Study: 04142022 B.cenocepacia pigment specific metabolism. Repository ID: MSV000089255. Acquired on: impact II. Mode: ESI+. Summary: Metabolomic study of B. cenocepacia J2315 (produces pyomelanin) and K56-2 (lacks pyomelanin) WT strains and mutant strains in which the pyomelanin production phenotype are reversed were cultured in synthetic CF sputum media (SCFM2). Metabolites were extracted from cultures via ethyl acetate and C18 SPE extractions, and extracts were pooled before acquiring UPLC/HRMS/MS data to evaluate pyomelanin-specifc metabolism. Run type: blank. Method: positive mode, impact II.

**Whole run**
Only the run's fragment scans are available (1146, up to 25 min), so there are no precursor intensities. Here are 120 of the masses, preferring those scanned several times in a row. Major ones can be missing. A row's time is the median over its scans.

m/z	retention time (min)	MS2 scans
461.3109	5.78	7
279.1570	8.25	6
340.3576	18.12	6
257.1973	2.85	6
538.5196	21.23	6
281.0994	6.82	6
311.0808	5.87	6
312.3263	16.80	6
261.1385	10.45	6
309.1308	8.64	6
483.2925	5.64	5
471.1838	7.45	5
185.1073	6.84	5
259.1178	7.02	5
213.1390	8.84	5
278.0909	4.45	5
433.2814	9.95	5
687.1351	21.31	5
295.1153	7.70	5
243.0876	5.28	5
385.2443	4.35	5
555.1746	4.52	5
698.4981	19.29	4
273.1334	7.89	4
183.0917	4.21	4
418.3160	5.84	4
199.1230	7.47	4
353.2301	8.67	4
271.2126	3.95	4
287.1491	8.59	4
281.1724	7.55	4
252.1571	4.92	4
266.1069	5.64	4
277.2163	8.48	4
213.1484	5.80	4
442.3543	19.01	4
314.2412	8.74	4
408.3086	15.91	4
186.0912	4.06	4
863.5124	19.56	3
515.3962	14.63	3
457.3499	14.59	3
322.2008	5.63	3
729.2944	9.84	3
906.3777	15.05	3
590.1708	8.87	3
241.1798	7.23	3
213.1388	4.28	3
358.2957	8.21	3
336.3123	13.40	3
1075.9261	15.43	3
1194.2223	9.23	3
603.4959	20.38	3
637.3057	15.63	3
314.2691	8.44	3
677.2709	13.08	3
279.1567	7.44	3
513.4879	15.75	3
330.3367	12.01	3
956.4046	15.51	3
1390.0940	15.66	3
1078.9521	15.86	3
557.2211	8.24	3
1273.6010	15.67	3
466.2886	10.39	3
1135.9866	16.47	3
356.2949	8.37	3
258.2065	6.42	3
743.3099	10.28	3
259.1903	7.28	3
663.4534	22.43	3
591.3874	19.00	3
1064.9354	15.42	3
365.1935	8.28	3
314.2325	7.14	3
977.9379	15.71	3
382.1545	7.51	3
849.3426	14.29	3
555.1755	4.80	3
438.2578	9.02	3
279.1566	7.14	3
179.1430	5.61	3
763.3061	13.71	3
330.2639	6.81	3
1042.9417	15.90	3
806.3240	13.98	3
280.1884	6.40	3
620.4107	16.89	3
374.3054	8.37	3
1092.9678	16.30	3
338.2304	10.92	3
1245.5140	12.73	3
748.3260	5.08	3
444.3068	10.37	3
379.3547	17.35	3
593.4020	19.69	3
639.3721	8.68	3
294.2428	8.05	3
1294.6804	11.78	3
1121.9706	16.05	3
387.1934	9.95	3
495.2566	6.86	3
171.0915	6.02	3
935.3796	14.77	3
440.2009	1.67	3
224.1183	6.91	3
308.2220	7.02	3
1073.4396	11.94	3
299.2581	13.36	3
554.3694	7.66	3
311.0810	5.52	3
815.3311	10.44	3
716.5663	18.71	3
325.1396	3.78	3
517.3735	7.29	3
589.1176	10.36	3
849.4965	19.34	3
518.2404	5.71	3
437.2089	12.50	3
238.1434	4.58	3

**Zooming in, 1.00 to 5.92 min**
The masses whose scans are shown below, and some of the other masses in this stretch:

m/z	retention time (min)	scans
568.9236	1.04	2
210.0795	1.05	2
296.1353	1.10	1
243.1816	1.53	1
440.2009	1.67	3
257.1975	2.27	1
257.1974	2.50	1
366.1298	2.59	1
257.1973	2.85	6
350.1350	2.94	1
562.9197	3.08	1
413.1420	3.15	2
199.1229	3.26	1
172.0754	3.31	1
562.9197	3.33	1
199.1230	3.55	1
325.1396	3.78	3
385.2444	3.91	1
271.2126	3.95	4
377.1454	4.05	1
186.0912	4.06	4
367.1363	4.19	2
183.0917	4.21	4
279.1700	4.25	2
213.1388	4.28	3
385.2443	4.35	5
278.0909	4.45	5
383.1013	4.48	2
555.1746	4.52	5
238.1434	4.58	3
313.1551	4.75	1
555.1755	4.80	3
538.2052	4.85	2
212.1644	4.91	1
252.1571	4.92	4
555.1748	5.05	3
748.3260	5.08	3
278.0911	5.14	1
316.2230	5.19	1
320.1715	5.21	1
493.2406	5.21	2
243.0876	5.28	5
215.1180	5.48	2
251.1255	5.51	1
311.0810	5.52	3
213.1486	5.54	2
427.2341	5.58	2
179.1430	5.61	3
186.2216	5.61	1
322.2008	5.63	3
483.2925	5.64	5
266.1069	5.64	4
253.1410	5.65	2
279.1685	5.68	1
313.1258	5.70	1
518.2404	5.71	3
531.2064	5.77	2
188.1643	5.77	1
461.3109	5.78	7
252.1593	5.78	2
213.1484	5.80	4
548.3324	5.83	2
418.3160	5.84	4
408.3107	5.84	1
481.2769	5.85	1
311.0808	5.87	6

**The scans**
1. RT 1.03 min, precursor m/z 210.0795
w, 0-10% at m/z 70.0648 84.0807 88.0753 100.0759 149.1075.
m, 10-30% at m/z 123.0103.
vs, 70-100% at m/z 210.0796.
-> Likely 3[N-Morpholino]propane sulfonic acid, O=S(=O)(O)CCCN1CCOCC1 (C7H15NO4S, [M+H]+). Likely class: Oxazinanes.
Assigned peaks: 210.0796 = precursor | 123.0103 = C3H7O3S+ (C4H9NO lost) | 100.0759 = C5H10NO+ methylene-morpholinium | 88.0753 = C4H10NO+ (C3H6O3S lost) | 84.0807 = C5H10N+ (C2H6O4S lost) | 70.0648 = C4H8N+ (C3H8O4S lost)
Ranked candidates for C7H15NO4S [M+H]+: 3[N-Morpholino]propane sulfonic acid, O=S(=O)(O)CCCN1CCOCC1, p=0.75 | O=S(=O)(O)CCC[N+]1([O-])CCCC1 (in silico), p=0.04 | none of these, p=0.21

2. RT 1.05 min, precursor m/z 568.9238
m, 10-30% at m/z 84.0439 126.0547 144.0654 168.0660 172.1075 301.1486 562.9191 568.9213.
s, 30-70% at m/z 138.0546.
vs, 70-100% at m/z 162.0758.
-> Small ions: 172.1075 C7H14N3O2+, 162.0758 C6H12NO4+, 144.0654 C6H10NO3+, 138.0546 C7H8NO2+, 126.0547 C6H8NO2+, 84.0439 C4H6NO+. Commonly read as 84.0439 (glutamate or glutamine fragment), though other structures fit.

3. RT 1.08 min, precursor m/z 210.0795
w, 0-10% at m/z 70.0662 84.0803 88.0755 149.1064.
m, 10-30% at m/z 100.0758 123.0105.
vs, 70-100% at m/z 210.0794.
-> [M+H]+ of C7H15NO4S: 3[N-Morpholino]propane sulfonic acid, O=S(=O)(O)CCCN1CCOCC1. Likely class: Oxazinanes.
Assigned peaks: 210.0794 = precursor | 123.0105 = C3H7O3S+ (C4H9NO lost) | 100.0758 = C5H10NO+ methylene-morpholinium | 88.0755 = C4H10NO+ (C3H6O3S lost) | 84.0803 = C5H10N+ (C2H6O4S lost)
Ranked candidates for C7H15NO4S [M+H]+: 3[N-Morpholino]propane sulfonic acid, O=S(=O)(O)CCCN1CCOCC1, p=0.91 | none of these, p=0.09

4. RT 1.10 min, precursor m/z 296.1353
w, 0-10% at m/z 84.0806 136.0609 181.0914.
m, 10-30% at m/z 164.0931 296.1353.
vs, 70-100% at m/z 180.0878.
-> Likely formula C12H17N5O4 ([M+H]+, ion C12H18N5O4+). Likely class: Purine nucleosides.
Assigned peaks: 296.1353 = precursor | 180.0878 = C7H10N5O+ (C5H8O3 lost) | 164.0931 = C7H10N5+ (C5H8O4 lost) | 84.0806 = C5H10N+

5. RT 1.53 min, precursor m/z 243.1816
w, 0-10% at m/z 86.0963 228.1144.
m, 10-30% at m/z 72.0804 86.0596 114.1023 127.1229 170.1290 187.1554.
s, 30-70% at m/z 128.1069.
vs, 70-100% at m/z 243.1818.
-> Likely formula C11H22N4O2 ([M+H]+, ion C11H23N4O2+). Likely class: Carboxylic acids and derivatives.
Assigned peaks: 243.1818 = precursor | 187.1554 = C8H19N4O+ (C3H4O lost) | 170.1290 = C8H16N3O+ (C3H7NO lost) | 128.1069 = C7H14NO+ (C4H9N3O lost) | 127.1229 = C7H15N2+ (C4H8N2O2 lost) | 114.1023 = C5H12N3+ (C6H11NO2 lost) | 86.0963 = C5H12N+ (C6H11N3O2 lost) | 86.0596 = C4H8NO+ (C7H15N3O lost) | 72.0804 = C4H10N+ (C7H13N3O2 lost)

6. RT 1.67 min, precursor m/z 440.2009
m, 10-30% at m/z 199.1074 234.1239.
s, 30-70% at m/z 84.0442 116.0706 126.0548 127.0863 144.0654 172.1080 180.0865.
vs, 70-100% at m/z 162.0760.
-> Small ions: 172.1080 C7H14N3O2+, 162.0760 C6H12NO4+, 144.0654 C6H10NO3+, 127.0863 C6H11N2O+, 126.0548 C6H8NO2+, 116.0706 C5H10NO2+, 84.0442 C4H6NO+. Commonly read as 84.0442 (glutamate or glutamine fragment), though other structures fit.

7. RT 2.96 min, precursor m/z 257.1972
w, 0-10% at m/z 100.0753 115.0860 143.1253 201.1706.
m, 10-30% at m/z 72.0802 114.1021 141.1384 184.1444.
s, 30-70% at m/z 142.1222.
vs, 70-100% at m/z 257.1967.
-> Likely formula C12H24N4O2 ([M+H]+, ion C12H25N4O2+).
Assigned peaks: 257.1967 = precursor | 201.1706 = C9H21N4O+ (C3H4O lost) | 184.1444 = C9H18N3O+ (C3H7NO lost) | 142.1222 = C8H16NO+ (C4H9N3O lost) | 141.1384 = C8H17N2+ (C4H8N2O2 lost) | 115.0860 = C5H11N2O+ (C7H14N2O lost) | 114.1021 = C5H12N3+ (C7H13NO2 lost) | 100.0753 = C5H10NO+ (C7H15N3O lost) | 72.0802 = C4H10N+ (C8H15N3O2 lost)

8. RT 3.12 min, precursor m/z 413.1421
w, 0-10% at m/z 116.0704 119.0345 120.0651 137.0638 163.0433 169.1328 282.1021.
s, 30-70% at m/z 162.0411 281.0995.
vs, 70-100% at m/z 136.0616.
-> [M+H]+, C15H20N6O8, CC(O)C(NC(=O)Nc1ncnc2c1ncn2C1OC(CO)C(O)C1O)C(=O)O, N6-Threonylcarbamoyladenosine [level 2]. Class: Purine nucleosides.
Assigned peaks: 281.0995 = C10H13N6O4+ (C5H8O4 lost) | 162.0411 = C6H4N5O+ | 136.0616 = C5H6N5+ protonated adenine | 120.0651 = C4H10NO3+

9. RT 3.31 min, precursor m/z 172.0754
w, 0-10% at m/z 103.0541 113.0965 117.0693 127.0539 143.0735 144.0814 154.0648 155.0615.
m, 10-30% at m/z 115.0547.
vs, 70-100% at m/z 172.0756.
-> Composition C11H10NO+; not identified further.
Assigned peaks: 172.0756 = precursor | 154.0648 = C11H8N+ (H2O lost) | 144.0814 = C10H10N+ (CO lost) | 143.0735 = C10H9N+• | 127.0539 = C10H7+ (CH3NO lost) | 117.0693 = C9H9+ (C2HNO lost) | 115.0547 = C9H7+ (C2H3NO lost) | 103.0541 = C8H7+ (C3H3NO lost)

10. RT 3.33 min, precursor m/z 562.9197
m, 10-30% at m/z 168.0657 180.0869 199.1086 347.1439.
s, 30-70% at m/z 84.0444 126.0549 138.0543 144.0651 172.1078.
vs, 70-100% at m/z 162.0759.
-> Small ions: 172.1078 C7H14N3O2+, 168.0657 C8H10NO3+, 162.0759 C6H12NO4+, 144.0651 C6H10NO3+, 138.0543 C7H8NO2+, 126.0549 C6H8NO2+, 84.0444 C4H6NO+. Commonly read as 84.0444 (glutamate or glutamine fragment), though other structures fit.

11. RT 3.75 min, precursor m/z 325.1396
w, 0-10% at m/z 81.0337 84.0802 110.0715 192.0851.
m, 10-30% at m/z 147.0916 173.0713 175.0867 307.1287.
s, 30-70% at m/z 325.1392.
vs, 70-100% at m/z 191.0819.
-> Likely Quinoxalinedione + 2Methyl +, Cc1cc2[nH]c(=O)c(=O)n(CC(O)C(O)C(O)CO)c2cc1C (C15H20N2O6, [M+H]+). Likely class: Diazanaphthalenes.
Assigned peaks: 325.1392 = precursor | 307.1287 = C15H19N2O5+ (H2O lost) | 191.0819 = C10H11N2O2+ (C5H10O4 lost) | 175.0867 = C10H11N2O+ (C5H10O5 lost) | 173.0713 = C10H9N2O+ (C5H12O5 lost) | 147.0916 = C9H11N2+ (C6H10O6 lost) | 84.0802 = C5H10N+ | 81.0337 = C5H5O+
Ranked candidates for C15H20N2O6 [M+H]+: Quinoxalinedione + 2Methyl +, Cc1cc2[nH]c(=O)c(=O)n(CC(O)C(O)C(O)CO)c2cc1C, p=0.79 | Cc1cc2[nH]c(=O)c(=O)[nH]c2c(CC(O)C(O)C(O)CO)c1C, p=0.05 | none of these, p=0.16

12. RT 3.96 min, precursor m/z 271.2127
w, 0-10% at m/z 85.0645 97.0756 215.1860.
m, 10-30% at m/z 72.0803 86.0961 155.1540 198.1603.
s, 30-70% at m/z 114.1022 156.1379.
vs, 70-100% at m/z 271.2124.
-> Likely formula C13H26N4O2 ([M+H]+, ion C13H27N4O2+).
Assigned peaks: 271.2124 = precursor | 215.1860 = C10H23N4O+ (C3H4O lost) | 198.1603 = C10H20N3O+ (C3H7NO lost) | 156.1379 = C9H18NO+ (C4H9N3O lost) | 155.1540 = C9H19N2+ (C4H8N2O2 lost) | 114.1022 = C5H12N3+ (C8H15NO2 lost) | 97.0756 = C5H9N2+ (C8H18N2O2 lost) | 86.0961 = C5H12N+ (C8H15N3O2 lost) | 85.0645 = C5H9O+ (C8H18N4O lost) | 72.0803 = C4H10N+ (C9H17N3O2 lost)

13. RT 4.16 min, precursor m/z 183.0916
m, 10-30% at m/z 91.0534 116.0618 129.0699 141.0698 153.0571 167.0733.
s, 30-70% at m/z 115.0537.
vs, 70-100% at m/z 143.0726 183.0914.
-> Composition C12H11N2+; not identified further.
Assigned peaks: 183.0914 = precursor | 167.0733 = C12H9N+• | 153.0571 = C11H7N+• | 143.0726 = C10H9N+• | 141.0698 = C11H9+ (CH2N2 lost) | 129.0699 = C10H9+ (C2H2N2 lost) | 116.0618 = C9H8+• | 115.0537 = C9H7+ (C3H4N2 lost) | 91.0534 = C7H7+ (C5H4N2 lost)

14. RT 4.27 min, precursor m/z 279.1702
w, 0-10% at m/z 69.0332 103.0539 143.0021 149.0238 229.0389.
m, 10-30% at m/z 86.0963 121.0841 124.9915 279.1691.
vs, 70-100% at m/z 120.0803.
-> [M+H]+ of C15H22N2O3; a weak lead is H-Phe-Leu-OH, CC(C)CC(NC(=O)C(N)Cc1ccccc1)C(=O)O or something close to it. Likely class: Carboxylic acids and derivatives.
Assigned peaks: 279.1691 = precursor | 149.0238 = C8H5O3+ (C7H18N2 lost) | 120.0803 = C8H10N+ (C7H13NO3 lost) | 103.0539 = C8H7+ (C7H16N2O3 lost) | 86.0963 = C5H12N+ (C10H11NO3 lost)

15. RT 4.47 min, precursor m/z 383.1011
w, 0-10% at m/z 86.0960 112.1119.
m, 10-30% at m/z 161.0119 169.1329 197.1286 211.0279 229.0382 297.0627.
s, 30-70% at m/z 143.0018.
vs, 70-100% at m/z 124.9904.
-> Small ions: 169.1329 C9H17N2O+, 112.1119 C7H14N+, 86.0960 C5H12N+.

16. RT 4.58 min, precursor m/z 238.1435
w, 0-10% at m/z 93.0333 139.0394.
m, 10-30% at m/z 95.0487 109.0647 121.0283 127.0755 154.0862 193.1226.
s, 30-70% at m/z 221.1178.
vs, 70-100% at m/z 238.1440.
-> Composition C13H20NO3+; not identified further.
Assigned peaks: 238.1440 = precursor | 221.1178 = C13H17O3+ (NH3 lost) | 193.1226 = C12H17O2+ (CH3NO lost) | 154.0862 = C8H12NO2+ (C5H8O lost) | 139.0394 = C7H7O3+ (C6H13N lost) | 127.0755 = C7H11O2+ (C6H9NO lost) | 121.0283 = C7H5O2+ (C6H15NO lost) | 109.0647 = C7H9O+ (C6H11NO2 lost) | 95.0487 = C6H7O+ (C7H13NO2 lost) | 93.0333 = C6H5O+ (C7H15NO2 lost)

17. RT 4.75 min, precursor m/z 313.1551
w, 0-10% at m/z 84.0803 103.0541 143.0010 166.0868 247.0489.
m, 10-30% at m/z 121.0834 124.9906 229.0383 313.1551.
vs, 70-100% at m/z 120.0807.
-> Small ions: 120.0807 C8H10N+, 103.0541 C8H7+. Commonly read as 120.0807 (phenylalanine immonium), though other structures fit. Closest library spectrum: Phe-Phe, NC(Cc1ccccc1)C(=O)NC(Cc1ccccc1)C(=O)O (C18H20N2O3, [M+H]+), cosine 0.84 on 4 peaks; too weak to name it.

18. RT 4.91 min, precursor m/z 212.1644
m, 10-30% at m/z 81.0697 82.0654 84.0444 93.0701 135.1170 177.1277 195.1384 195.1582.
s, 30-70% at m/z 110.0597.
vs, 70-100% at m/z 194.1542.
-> Likely formula C12H21NO2 ([M+H]+, ion C12H22NO2+).
Assigned peaks: 195.1384 = C12H19O2+ (NH3 lost) | 194.1542 = C12H20NO+ (H2O lost) | 177.1277 = C12H17O+ (H2O + NH3 lost) | 135.1170 = C10H15+ (C2H7NO2 lost) | 110.0597 = C6H8NO+ (C6H14O lost) | 93.0701 = C7H9+ (C5H13NO2 lost) | 84.0444 = C4H6NO+ (C8H16O lost) | 82.0654 = C5H8N+ (C7H14O2 lost) | 81.0697 = C6H9+ (C6H13NO2 lost)
Ranked candidates for C12H21NO2 [M+H]+: 5-(3-hydroxyoct-1-enyl)pyrrolidin-2-one, CCCCCC(O)C=CC1CCC(=O)N1, p=0.14 | 5-octanoylpyrrolidin-2-one, CCCCCCCC(=O)C1CCC(=O)N1, p=0.08 | NCC1(CC(=O)O)CC2CCCCC2C1, p=0.06 | none of these, p=0.72

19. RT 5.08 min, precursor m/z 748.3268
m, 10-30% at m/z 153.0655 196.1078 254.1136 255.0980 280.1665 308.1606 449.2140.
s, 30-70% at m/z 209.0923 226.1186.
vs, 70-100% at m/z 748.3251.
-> Ion C38H44F2N7O7+; neutral C38H43F2N7O7, RDBE 20; structure open.
Assigned peaks: 748.3251 = precursor | 280.1665 = C11H23FN3O4+ | 196.1078 = C9H14N3O2+ | 153.0655 = C7H9N2O2+

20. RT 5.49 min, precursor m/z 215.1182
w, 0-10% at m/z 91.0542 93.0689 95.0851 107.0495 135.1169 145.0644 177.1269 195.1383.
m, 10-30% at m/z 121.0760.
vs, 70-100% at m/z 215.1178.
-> Likely formula C13H14N2O ([M+H]+, ion C13H15N2O+).
Assigned peaks: 215.1178 = precursor | 145.0644 = C10H9O+ (C3H6N2 lost) | 121.0760 = C7H9N2+ (C6H6O lost) | 107.0495 = C7H7O+ (C6H8N2 lost) | 95.0851 = C7H11+ (C6H4N2O lost) | 93.0689 = C7H9+ (C6H6N2O lost) | 91.0542 = C7H7+ (C6H8N2O lost)

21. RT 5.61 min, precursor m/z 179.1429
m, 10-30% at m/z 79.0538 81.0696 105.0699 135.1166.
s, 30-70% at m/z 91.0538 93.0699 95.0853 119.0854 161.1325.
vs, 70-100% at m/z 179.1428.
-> Composition C12H19O+; not identified further.
Assigned peaks: 179.1428 = precursor | 161.1325 = C12H17+ (H2O lost) | 135.1166 = C10H15+ (C2H4O lost) | 119.0854 = C9H11+ (C3H8O lost) | 105.0699 = C8H9+ (C4H10O lost) | 95.0853 = C7H11+ (C5H8O lost) | 93.0699 = C7H9+ (C5H10O lost) | 91.0538 = C7H7+ (C5H12O lost) | 81.0696 = C6H9+ (C6H10O lost) | 79.0538 = C6H7+ (C6H12O lost)

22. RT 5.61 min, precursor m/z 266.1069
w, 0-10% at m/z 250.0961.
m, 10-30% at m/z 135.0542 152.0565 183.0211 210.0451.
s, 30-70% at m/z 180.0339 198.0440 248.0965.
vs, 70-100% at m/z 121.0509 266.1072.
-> Likely formula C11H15N5OS ([M+H]+, ion C11H16N5OS+). Likely class: Imidazopyrimidines.
Assigned peaks: 266.1072 = precursor | 248.0965 = C11H14N5S+ (H2O lost) | 198.0440 = C6H8N5OS+ (C5H8 lost) | 183.0211 = C5H5N5OS+• | 180.0339 = C6H6N5S+ (C5H10O lost) | 152.0565 = C5H6N5O+ (C6H10S lost) | 135.0542 = C7H7N2O+ (C4H9N3S lost) | 121.0509 = C5H5N4+ (C6H11NOS lost)
Ranked candidates for C11H15N5OS [M+H]+: CC(C)=CCNc1nc(S(C)=O)nc2nc[nH]c12 (in silico), p=0.21 | none of these, p=0.79

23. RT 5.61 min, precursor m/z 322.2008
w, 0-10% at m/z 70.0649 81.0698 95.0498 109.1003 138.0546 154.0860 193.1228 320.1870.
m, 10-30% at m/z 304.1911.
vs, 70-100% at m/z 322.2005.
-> Composition C18H28NO4+; not identified further.
Assigned peaks: 322.2005 = precursor | 304.1911 = C18H26NO3+ (H2O lost) | 193.1228 = C12H17O2+ (C6H11NO2 lost) | 154.0860 = C8H12NO2+ (C10H16O2 lost) | 138.0546 = C7H8NO2+ (C11H20O2 lost) | 109.1003 = C8H13+ | 95.0498 = C6H7O+ | 81.0698 = C6H9+ | 70.0649 = C4H8N+

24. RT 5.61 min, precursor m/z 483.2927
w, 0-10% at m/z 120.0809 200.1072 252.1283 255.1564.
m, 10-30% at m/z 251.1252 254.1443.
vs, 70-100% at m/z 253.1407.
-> Composition C24H44NaO8+; not identified further.
Assigned peaks: 255.1564 = C12H24NaO4+ | 253.1407 = C12H22NaO4+ | 251.1252 = C12H20NaO4+

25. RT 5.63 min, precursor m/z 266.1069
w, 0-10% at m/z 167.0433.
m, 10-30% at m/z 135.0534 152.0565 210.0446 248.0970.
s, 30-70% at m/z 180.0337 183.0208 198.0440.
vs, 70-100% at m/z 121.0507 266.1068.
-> Likely formula C11H15N5OS ([M+H]+, ion C11H16N5OS+). Likely class: Imidazopyrimidines.
Assigned peaks: 266.1068 = precursor | 248.0970 = C11H14N5S+ (H2O lost) | 210.0446 = C7H8N5OS+ (C4H8 lost) | 198.0440 = C6H8N5OS+ (C5H8 lost) | 183.0208 = C5H5N5OS+• | 180.0337 = C6H6N5S+ (C5H10O lost) | 152.0565 = C5H6N5O+ (C6H10S lost) | 135.0534 = C5H5N5+• | 121.0507 = C5H5N4+ (C6H11NOS lost)
Ranked candidates for C11H15N5OS [M+H]+: CC(C)=CCNc1nc(S(C)=O)nc2nc[nH]c12 (in silico), p=0.21 | none of these, p=0.79

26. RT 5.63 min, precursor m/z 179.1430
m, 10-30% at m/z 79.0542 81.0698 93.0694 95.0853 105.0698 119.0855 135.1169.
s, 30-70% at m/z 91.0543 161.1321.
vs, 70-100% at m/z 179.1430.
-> Composition C12H19O+; not identified further.
Assigned peaks: 179.1430 = precursor | 161.1321 = C12H17+ (H2O lost) | 135.1169 = C10H15+ (C2H4O lost) | 119.0855 = C9H11+ (C3H8O lost) | 105.0698 = C8H9+ (C4H10O lost) | 95.0853 = C7H11+ (C5H8O lost) | 93.0694 = C7H9+ (C5H10O lost) | 91.0543 = C7H7+ (C5H12O lost) | 81.0698 = C6H9+ (C6H10O lost) | 79.0542 = C6H7+ (C6H12O lost)
Ranked candidates for C12H18O [M+H]+: 2-(cyclohexen-1-yl)cyclohexan-1-one, O=C1CCCCC1C1=CCCCC1, p=0.11 | none of these, p=0.89

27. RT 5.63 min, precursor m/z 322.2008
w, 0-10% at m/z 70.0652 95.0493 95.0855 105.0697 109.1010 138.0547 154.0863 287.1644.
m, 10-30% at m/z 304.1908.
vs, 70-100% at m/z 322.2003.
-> Composition C18H28NO4+; not identified further.
Assigned peaks: 322.2003 = precursor | 304.1908 = C18H26NO3+ (H2O lost) | 287.1644 = C18H23O3+ (H2O + NH3 lost) | 154.0863 = C8H12NO2+ (C10H16O2 lost) | 138.0547 = C7H8NO2+ (C11H20O2 lost) | 109.1010 = C8H13+ | 105.0697 = C8H9+ | 95.0855 = C7H11+ | 95.0493 = C6H7O+ | 70.0652 = C4H8N+

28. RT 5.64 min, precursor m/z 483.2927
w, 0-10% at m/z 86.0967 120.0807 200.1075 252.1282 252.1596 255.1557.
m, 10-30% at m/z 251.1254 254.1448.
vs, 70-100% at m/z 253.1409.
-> Composition C24H44NaO8+; not identified further.
Assigned peaks: 255.1557 = C12H24NaO4+ | 253.1409 = C12H22NaO4+ | 251.1254 = C12H20NaO4+

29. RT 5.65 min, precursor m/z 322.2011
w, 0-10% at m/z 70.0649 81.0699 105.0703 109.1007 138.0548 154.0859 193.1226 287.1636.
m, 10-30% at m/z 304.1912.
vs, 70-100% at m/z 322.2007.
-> Composition C18H28NO4+; not identified further.
Assigned peaks: 322.2007 = precursor | 304.1912 = C18H26NO3+ (H2O lost) | 287.1636 = C18H23O3+ (H2O + NH3 lost) | 193.1226 = C12H17O2+ (C6H11NO2 lost) | 154.0859 = C8H12NO2+ (C10H16O2 lost) | 138.0548 = C7H8NO2+ (C11H20O2 lost) | 109.1007 = C8H13+ | 105.0703 = C8H9+ | 81.0699 = C6H9+ | 70.0649 = C4H8N+

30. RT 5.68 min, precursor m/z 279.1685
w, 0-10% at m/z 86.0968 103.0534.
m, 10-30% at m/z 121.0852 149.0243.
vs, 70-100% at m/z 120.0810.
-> Small ions: 86.0968 C5H12N+.

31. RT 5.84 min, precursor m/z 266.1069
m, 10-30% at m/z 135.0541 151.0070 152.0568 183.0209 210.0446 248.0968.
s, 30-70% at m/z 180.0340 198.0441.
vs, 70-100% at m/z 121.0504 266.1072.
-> Composition C11H16N5OS+; not identified further. Likely class: Imidazopyrimidines.
Assigned peaks: 266.1072 = precursor | 248.0968 = C11H14N5S+ (H2O lost) | 210.0446 = C7H8N5OS+ (C4H8 lost) | 198.0441 = C6H8N5OS+ (C5H8 lost) | 183.0209 = C5H5N5OS+• | 180.0340 = C6H6N5S+ (C5H10O lost) | 152.0568 = C5H6N5O+ (C6H10S lost) | 151.0070 = C5H3N4S+ (C6H13NO lost) | 135.0541 = C5H5N5+• | 121.0504 = C5H5N4+ (C6H11NOS lost)

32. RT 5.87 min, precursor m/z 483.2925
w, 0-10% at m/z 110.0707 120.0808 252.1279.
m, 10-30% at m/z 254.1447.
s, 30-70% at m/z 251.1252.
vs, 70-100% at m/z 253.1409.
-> Composition C24H44NaO8+; not identified further.
Assigned peaks: 253.1409 = C12H22NaO4+ | 251.1252 = C12H20NaO4+

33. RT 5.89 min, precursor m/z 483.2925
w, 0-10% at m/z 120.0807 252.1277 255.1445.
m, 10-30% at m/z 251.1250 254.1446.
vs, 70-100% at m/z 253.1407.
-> Composition C24H44NaO8+; not identified further.
Assigned peaks: 253.1407 = C12H22NaO4+ | 251.1250 = C12H20NaO4+

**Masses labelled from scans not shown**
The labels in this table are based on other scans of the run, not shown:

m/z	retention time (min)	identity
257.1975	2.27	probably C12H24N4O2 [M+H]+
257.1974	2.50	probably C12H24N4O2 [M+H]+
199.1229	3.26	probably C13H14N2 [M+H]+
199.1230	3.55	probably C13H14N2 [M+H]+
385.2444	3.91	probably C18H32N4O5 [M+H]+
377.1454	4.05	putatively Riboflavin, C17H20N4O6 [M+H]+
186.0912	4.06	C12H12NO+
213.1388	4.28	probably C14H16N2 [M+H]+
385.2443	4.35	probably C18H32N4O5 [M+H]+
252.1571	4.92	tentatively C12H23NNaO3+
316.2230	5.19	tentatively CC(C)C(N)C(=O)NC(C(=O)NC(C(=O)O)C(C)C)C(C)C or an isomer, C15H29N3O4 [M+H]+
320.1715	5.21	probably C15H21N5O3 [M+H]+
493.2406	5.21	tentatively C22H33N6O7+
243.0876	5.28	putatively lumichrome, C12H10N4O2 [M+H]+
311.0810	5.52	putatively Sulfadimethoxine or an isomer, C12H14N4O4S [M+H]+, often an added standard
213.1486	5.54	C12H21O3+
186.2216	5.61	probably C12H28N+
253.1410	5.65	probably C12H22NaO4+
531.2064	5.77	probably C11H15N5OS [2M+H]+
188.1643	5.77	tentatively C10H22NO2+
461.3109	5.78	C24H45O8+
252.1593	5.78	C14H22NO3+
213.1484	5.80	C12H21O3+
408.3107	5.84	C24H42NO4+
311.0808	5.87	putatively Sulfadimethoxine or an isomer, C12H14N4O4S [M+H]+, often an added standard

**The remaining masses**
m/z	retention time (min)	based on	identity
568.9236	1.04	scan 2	not assigned
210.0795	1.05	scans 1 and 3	likely 3[N-Morpholino]propane sulfonic acid, C7H15NO4S [M+H]+, usually a lab contaminant
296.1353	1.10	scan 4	probably C12H17N5O4 [M+H]+
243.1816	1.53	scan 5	probably C11H22N4O2 [M+H]+
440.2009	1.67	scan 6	not assigned
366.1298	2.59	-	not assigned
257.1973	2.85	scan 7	probably C12H24N4O2 [M+H]+
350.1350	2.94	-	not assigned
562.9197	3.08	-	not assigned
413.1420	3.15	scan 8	putatively N6-Threonylcarbamoyladenosine, C15H20N6O8 [M+H]+
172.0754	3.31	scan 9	C11H10NO+
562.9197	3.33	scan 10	not assigned
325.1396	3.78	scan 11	likely Quinoxalinedione + 2Methyl +, C15H20N2O6 [M+H]+
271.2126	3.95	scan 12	probably C13H26N4O2 [M+H]+
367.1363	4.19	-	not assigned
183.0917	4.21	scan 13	C12H11N2+
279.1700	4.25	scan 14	tentatively H-Phe-Leu-OH or an isomer, C15H22N2O3 [M+H]+
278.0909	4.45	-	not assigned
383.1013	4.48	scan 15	not assigned
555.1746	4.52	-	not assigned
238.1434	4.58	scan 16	C13H20NO3+
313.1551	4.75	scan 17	not assigned
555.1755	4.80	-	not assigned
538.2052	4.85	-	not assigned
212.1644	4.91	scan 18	probably C12H21NO2 [M+H]+
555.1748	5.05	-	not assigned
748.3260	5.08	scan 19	C38H44F2N7O7+
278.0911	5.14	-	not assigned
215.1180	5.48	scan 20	probably C13H14N2O [M+H]+
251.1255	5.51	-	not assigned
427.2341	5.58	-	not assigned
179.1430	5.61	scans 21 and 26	C12H19O+
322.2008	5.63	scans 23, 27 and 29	C18H28NO4+
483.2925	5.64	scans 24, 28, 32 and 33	C24H44NaO8+
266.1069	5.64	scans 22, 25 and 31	probably C11H15N5OS [M+H]+
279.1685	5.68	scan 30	not assigned
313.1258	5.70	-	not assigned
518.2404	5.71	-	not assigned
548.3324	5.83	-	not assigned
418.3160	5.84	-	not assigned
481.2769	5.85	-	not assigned